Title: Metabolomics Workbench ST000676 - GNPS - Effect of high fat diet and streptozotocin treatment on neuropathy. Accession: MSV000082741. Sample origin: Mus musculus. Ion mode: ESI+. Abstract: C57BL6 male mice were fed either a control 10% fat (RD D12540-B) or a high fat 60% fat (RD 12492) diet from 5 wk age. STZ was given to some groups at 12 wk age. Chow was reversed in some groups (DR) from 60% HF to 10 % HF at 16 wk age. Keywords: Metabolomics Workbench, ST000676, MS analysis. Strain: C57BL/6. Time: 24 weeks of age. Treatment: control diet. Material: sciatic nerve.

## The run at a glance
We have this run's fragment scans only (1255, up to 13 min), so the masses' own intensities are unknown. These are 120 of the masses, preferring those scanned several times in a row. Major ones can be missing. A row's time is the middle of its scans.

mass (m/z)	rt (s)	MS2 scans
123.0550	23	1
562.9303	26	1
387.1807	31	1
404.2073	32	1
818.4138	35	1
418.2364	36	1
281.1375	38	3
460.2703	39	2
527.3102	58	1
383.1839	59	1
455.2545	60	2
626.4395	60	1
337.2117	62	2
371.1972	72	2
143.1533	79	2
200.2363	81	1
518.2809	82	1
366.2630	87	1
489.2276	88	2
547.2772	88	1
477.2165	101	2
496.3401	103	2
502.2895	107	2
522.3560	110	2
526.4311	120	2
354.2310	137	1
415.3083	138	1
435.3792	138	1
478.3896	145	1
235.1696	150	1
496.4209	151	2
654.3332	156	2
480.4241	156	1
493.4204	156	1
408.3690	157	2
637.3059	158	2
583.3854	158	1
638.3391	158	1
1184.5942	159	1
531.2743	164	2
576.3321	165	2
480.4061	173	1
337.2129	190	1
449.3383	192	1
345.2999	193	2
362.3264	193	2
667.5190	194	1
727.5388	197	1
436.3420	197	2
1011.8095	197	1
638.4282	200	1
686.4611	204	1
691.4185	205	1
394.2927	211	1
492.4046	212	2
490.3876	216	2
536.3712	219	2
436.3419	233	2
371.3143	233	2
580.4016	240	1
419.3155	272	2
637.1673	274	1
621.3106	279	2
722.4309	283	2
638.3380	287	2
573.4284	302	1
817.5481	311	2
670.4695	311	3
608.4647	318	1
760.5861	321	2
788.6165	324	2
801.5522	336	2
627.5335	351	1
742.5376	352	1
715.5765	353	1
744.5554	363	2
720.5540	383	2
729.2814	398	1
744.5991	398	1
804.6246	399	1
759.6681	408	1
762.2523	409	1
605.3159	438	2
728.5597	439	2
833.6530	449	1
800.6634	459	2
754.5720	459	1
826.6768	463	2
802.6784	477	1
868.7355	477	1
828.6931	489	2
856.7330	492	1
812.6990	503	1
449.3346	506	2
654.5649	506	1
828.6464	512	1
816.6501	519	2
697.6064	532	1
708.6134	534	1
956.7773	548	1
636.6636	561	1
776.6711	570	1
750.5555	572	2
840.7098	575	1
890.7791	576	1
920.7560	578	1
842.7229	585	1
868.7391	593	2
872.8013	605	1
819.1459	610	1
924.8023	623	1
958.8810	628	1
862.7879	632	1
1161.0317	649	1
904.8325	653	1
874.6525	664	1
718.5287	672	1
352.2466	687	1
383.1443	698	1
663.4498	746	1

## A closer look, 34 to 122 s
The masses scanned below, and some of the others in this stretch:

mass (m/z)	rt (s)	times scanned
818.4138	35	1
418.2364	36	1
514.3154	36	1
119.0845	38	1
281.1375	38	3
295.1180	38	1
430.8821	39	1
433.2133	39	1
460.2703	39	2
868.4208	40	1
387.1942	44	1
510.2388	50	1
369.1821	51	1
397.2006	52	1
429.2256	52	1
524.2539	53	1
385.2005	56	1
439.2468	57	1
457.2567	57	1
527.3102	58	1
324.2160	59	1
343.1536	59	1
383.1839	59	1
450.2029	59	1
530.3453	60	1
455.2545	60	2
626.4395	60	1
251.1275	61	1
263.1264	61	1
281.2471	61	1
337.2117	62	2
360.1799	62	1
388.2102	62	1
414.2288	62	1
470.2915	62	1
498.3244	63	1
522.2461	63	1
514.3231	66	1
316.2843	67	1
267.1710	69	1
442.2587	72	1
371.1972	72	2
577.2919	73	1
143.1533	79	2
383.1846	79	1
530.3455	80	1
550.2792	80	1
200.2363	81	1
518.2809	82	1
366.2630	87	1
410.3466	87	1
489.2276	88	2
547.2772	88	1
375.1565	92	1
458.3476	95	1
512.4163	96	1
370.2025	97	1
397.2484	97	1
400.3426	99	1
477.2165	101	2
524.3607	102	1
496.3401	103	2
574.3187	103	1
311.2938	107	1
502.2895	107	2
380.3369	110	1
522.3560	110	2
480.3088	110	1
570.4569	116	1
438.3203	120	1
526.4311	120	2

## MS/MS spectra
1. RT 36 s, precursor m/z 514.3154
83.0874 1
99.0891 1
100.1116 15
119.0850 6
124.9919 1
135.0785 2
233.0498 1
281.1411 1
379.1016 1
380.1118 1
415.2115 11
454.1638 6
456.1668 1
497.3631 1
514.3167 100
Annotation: By mass alone: 119.0850 C9H11+, 100.1116 C6H14N+.

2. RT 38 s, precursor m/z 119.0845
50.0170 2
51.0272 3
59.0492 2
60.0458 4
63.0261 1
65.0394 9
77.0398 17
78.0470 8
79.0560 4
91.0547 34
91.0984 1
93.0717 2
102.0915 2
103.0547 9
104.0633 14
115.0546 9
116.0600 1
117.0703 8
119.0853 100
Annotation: By mass alone: 117.0703 C9H9+, 103.0547 C8H7+, 91.0547 C7H7+.

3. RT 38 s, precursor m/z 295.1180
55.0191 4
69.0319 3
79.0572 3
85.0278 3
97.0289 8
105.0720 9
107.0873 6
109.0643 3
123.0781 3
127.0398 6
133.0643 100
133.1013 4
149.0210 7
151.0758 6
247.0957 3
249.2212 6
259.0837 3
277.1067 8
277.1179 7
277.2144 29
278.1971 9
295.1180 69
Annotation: The ion is C15H19O6+. This scan alone may not settle the call.
Peak formulas, by exact mass:
  295.1180 C15H19O6+ (precursor)
  277.1067 C15H17O5+ (loss of H2O)
  151.0758 C9H11O2+
  133.0643 C9H9O+
  97.0289 C5H5O2+

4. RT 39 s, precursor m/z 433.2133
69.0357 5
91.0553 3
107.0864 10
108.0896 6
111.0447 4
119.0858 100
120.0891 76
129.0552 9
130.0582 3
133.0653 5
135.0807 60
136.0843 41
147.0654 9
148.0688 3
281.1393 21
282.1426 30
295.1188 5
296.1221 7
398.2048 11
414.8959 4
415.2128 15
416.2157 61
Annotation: By mass alone: 135.0807 C9H11O+, 119.0858 C9H11+.

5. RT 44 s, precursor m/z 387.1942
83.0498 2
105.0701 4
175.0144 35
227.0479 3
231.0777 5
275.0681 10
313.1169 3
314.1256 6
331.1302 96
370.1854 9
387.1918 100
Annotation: Ion formula probably C21H27N2O5+. This scan alone may not settle the call.

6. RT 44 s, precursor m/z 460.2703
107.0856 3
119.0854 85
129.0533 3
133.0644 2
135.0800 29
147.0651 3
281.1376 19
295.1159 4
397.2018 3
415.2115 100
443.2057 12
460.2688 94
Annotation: Ion formula probably C26H38NO6+.
Peak formulas, by exact mass:
  460.2688 C26H38NO6+ (precursor)
  415.2115 C24H31O6+ (loss of C2H7N)
  295.1159 C15H19O6+
  281.1376 C15H21O5+
  135.0800 C9H11O+
  119.0854 C9H11+

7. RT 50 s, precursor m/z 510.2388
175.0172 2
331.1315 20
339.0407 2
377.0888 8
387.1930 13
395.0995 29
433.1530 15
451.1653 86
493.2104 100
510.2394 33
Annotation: Ion formula probably C22H42NO8P2+. This scan alone may not settle the call.
Peak formulas, by exact mass:
  510.2394 C22H42NO8P2+ (precursor)
  493.2104 C22H39O8P2+ (loss of NH3)
  451.1653 C19H33O8P2+ (loss of C3H9N)
  433.1530 C19H31O7P2+
  395.0995 C15H25O8P2+

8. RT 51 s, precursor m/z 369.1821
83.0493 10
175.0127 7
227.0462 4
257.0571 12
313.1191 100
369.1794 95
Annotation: Ion formula probably C21H25N2O4+.
Peak formulas, by exact mass:
  369.1794 C21H25N2O4+ (precursor)
  313.1191 C17H17N2O4+ (loss of C4H8)
  83.0493 C5H7O+

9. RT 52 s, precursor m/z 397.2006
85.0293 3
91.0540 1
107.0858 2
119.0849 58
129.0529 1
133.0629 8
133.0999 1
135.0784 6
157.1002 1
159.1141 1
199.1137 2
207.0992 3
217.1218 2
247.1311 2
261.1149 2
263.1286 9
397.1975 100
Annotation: The ion is C24H29O5+.
Possible structures for C24H30O6 [M+H-H2O]+ (probability):
  Dimethyldibenzylidene sorbitol, Cc1ccc(C2OC3COC(c4ccc(C)c(C)c4)OC3C(C(O)CO)O2)cc1C (0.21)
  Cc1ccc(C)c(C2OC3COC(c4cc(C)ccc4C)OC3C(C(O)CO)O2)c1 (0.04)
  not listed (0.75)
Peak formulas, by exact mass:
  397.1975 C24H29O5+ (precursor)
  119.0849 C9H11+

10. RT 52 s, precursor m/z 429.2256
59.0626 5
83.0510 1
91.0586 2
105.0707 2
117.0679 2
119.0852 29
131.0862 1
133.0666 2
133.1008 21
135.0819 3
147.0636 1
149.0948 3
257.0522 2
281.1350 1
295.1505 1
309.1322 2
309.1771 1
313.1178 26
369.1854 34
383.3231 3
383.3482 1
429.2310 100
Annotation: By mass alone: 133.1008 C10H13+, 119.0852 C9H11+.

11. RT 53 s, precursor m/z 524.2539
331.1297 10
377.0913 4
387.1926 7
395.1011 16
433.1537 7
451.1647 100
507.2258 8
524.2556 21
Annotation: Not annotated.

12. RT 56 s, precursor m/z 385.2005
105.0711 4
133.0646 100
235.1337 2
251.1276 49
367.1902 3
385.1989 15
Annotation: C23H29O5+; most likely C23H28O5 as [M+H]+. No structure assigned.
Peak formulas, by exact mass:
  385.1989 C23H29O5+ (precursor)
  251.1276 C14H19O4+
  133.0646 C9H9O+

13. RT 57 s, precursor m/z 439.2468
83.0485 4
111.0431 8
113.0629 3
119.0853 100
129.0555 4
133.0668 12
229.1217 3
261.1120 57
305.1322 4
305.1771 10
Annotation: Ion formula probably C27H35O5+.
Peak formulas, by exact mass:
  261.1120 C15H17O4+
  119.0853 C9H11+
  111.0431 C6H7O2+

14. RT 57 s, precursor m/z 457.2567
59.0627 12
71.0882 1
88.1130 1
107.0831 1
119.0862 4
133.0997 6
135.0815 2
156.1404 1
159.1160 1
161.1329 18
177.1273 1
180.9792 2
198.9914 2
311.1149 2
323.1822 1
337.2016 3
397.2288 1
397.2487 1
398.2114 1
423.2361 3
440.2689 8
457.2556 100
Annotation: By mass alone: 161.1329 C12H17+, 159.1160 C12H15+.

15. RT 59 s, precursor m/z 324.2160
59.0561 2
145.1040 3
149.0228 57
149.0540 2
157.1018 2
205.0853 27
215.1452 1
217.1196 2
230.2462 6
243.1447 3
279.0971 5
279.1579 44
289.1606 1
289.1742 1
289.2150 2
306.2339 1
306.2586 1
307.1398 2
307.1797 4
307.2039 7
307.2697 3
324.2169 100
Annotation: Ion formula probably C18H30NO4+. This scan alone may not settle the call.
Peak formulas, by exact mass:
  324.2169 C18H30NO4+ (precursor)
  279.1579 C16H23O4+ (loss of C2H7N)
  149.0228 C8H5O3+

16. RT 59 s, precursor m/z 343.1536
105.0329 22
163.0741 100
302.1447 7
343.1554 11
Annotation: [M+H]+ of C20H22O5; best candidate, uncertain: Di(propylene glycol) dibenzoate, CC(COCC(C)OC(=O)c1ccccc1)OC(=O)c1ccccc1.
Possible structures for C20H22O5 [M+H]+ (probability):
  Di(propylene glycol) dibenzoate, CC(COCC(C)OC(=O)c1ccccc1)OC(=O)c1ccccc1 (0.69)
  2-(2-benzoyloxypropoxy)propyl benzoate, CC(COC(=O)c1ccccc1)OCC(C)OC(=O)c1ccccc1 (0.09)
  3-(3-benzoyloxypropoxy)propyl benzoate, O=C(OCCCOCCCOC(=O)c1ccccc1)c1ccccc1 (0.08)
  2-(1-benzoyloxypropan-2-yloxy)propyl benzoate, CC(COC(=O)c1ccccc1)OC(C)COC(=O)c1ccccc1 (0.08)
  not listed (0.06)
Peak formulas, by exact mass:
  343.1554 C20H23O5+ (precursor)
  163.0741 C10H11O2+
  105.0329 C7H5O+

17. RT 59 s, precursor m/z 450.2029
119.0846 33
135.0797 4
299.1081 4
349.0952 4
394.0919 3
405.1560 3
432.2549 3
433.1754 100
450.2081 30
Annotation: Mass differences fit NH3 to 433.1754. By mass alone: 119.0846 C9H11+. Ranked ion formulas (unconfirmed): C20H33N3NaO5S+, score 0.12.

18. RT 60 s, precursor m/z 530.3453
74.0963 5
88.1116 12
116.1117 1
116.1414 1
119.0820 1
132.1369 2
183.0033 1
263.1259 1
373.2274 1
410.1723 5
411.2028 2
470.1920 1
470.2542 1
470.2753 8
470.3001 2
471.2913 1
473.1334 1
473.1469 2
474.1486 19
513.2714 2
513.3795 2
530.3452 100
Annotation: Ion formula probably C29H49NNaO6+. This scan alone may not settle the call.

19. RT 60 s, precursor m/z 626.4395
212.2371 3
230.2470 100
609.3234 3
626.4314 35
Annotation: Ranked ion formulas (unconfirmed): C31H65NO9P+, score 0.24; C38H60NO6+, score 0.08.

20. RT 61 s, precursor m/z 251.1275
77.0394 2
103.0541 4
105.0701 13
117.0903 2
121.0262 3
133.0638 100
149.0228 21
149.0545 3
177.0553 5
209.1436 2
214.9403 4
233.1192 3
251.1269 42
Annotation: C14H19O4+; most likely C14H18O4 as [M+H]+. No structure assigned. Class: Benzene and substituted derivatives.
Peak formulas, by exact mass:
  251.1269 C14H19O4+ (precursor)
  149.0228 C8H5O3+
  133.0638 C9H9O+
  105.0701 C8H9+

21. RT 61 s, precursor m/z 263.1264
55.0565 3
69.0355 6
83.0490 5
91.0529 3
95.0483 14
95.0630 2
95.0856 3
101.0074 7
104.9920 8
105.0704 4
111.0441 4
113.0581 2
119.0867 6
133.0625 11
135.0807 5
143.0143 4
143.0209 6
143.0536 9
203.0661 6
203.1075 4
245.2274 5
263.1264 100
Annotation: Ion formula probably C15H19O4+. This scan alone may not settle the call.

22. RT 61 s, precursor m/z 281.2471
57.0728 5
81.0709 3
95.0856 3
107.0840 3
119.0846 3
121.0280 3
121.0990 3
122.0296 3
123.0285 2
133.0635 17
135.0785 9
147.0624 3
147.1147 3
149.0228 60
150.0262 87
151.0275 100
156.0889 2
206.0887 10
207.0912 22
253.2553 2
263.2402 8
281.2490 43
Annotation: Ion formula probably C18H33O2+. May be an in-source fragment. Some main peaks are unassigned, so the spectrum may be mixed.

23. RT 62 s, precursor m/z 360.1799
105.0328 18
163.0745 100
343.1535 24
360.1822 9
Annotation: Elutes with scan 16, and the two masses fit one molecule, C20H22O5, as [M+H]+ there and [M+NH4]+ here. Tentatively Di(propylene glycol) dibenzoate, CC(COCC(C)OC(=O)c1ccccc1)OC(=O)c1ccccc1 or a related isomer (C20H22O5, [M+NH4]+).
Possible structures for C20H22O5 [M+NH4]+ (probability):
  Di(propylene glycol) dibenzoate, CC(COCC(C)OC(=O)c1ccccc1)OC(=O)c1ccccc1 (0.40)
  3-(3-benzoyloxypropoxy)propyl benzoate, O=C(OCCCOCCCOC(=O)c1ccccc1)c1ccccc1 (0.08)
  2-(2-benzoyloxypropoxy)propyl benzoate, CC(COC(=O)c1ccccc1)OCC(C)OC(=O)c1ccccc1 (0.04)
  2-(1-benzoyloxypropan-2-yloxy)propyl benzoate, CC(COC(=O)c1ccccc1)OC(C)COC(=O)c1ccccc1 (0.03)
  not listed (0.45)
Peak formulas, by exact mass:
  360.1822 C20H26NO5+ (precursor)
  343.1535 C20H23O5+ (loss of NH3)
  163.0745 C10H11O2+
  105.0328 C7H5O+

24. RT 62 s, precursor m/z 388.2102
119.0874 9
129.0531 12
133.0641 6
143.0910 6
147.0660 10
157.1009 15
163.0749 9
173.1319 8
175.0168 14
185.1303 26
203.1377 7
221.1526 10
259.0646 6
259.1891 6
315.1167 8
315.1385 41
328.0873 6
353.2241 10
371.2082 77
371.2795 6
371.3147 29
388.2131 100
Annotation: Mass differences fit C8H13NO5 to 185.1303. By mass alone: 173.1319 C13H17+, 157.1009 C12H13+.

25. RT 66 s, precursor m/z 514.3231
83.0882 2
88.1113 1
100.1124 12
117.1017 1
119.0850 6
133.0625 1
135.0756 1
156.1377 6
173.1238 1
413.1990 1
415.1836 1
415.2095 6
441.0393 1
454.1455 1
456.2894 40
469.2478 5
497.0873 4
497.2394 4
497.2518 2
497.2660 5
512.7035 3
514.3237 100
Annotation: By mass alone: 119.0850 C9H11+, 100.1124 C6H14N+. Ranked ion formulas (unconfirmed): C23H48NO11+, score 0.28.

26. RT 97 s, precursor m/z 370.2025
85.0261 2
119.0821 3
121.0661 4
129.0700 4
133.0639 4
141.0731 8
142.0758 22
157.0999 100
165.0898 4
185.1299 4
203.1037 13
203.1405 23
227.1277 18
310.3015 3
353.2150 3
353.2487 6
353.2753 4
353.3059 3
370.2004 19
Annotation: Ion formula probably C22H28NO4+. This ion alone may not settle the call.
Peak formulas, by exact mass:
  370.2004 C22H28NO4+ (precursor)
  227.1277 C12H19O4+
  165.0898 C10H13O2+
  157.0999 C12H13+
  133.0639 C9H9O+

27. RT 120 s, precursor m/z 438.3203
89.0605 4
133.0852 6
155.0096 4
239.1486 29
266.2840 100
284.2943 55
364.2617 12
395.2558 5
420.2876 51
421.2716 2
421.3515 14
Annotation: Ranked ion formulas (unconfirmed): C25H44NO5+, score 0.46.

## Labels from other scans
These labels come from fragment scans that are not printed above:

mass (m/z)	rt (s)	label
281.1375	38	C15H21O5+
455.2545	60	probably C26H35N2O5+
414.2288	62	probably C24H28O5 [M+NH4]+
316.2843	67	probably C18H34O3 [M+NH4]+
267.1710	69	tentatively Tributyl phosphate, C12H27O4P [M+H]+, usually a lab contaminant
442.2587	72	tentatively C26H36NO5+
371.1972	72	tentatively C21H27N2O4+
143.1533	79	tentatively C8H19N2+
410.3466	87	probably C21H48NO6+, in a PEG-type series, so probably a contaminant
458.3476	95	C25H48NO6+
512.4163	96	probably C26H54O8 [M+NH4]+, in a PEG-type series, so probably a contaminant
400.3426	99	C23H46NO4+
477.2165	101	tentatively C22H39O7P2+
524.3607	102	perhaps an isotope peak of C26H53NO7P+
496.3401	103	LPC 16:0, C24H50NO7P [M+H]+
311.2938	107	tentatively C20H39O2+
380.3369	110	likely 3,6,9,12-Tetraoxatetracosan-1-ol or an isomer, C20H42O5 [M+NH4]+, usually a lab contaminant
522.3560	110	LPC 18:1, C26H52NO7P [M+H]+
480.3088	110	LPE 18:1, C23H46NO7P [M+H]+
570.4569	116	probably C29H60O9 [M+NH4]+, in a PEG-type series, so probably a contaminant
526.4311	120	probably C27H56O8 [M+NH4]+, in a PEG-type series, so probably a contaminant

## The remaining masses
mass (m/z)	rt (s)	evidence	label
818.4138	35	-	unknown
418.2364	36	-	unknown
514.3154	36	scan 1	unknown
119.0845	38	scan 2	unknown
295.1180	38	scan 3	probably C15H19O6+
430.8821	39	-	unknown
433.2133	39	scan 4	unknown
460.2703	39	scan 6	tentatively C26H38NO6+
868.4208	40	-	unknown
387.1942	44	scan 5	tentatively C21H27N2O5+
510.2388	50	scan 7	tentatively C22H42NO8P2+
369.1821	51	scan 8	tentatively C21H25N2O4+
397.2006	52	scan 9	C24H29O5+
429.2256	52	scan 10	unknown
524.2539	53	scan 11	unknown
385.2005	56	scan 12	probably C23H28O5 [M+H]+
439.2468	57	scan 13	tentatively C27H35O5+
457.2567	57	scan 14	unknown
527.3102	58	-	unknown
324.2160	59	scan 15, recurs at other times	tentatively C18H30NO4+ (perhaps background, or a peak's tail)
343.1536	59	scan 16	tentatively Di(propylene glycol) dibenzoate, C20H22O5 [M+H]+, usually a lab contaminant
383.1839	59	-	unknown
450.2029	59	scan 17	unknown
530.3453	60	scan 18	tentatively C29H49NNaO6+
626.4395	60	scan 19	unknown
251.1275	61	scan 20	probably C14H18O4 [M+H]+
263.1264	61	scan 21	tentatively C15H19O4+
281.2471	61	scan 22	tentatively C18H33O2+ (the spectrum may be mixed)
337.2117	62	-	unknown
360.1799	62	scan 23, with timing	probably [M+NH4]+ of the molecule that gives 343.1536 (tentatively Di(propylene glycol) dibenzoate), usually a lab contaminant
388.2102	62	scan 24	unknown
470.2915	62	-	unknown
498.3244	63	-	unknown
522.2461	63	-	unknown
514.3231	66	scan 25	unknown
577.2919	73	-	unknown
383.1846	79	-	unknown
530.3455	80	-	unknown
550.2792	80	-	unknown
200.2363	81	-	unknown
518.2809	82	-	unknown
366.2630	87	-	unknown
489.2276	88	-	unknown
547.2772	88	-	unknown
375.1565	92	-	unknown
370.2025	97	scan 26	tentatively C22H28NO4+
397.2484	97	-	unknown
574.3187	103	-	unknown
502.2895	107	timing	probably [M+Na]+ of the molecule that gives 480.3088 (LPE 18:1)
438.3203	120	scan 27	unknown

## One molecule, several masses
- At 59 s, 2 masses probably come from one molecule, tentatively Di(propylene glycol) dibenzoate (C20H22O5), usually a lab contaminant: 343.1536 [M+H]+ and 360.1799 [M+NH4]+.
- At 110 s, 2 masses probably come from one molecule, LPE 18:1 (C23H46NO7P): 480.3088 [M+H]+ and 502.2895 [M+Na]+.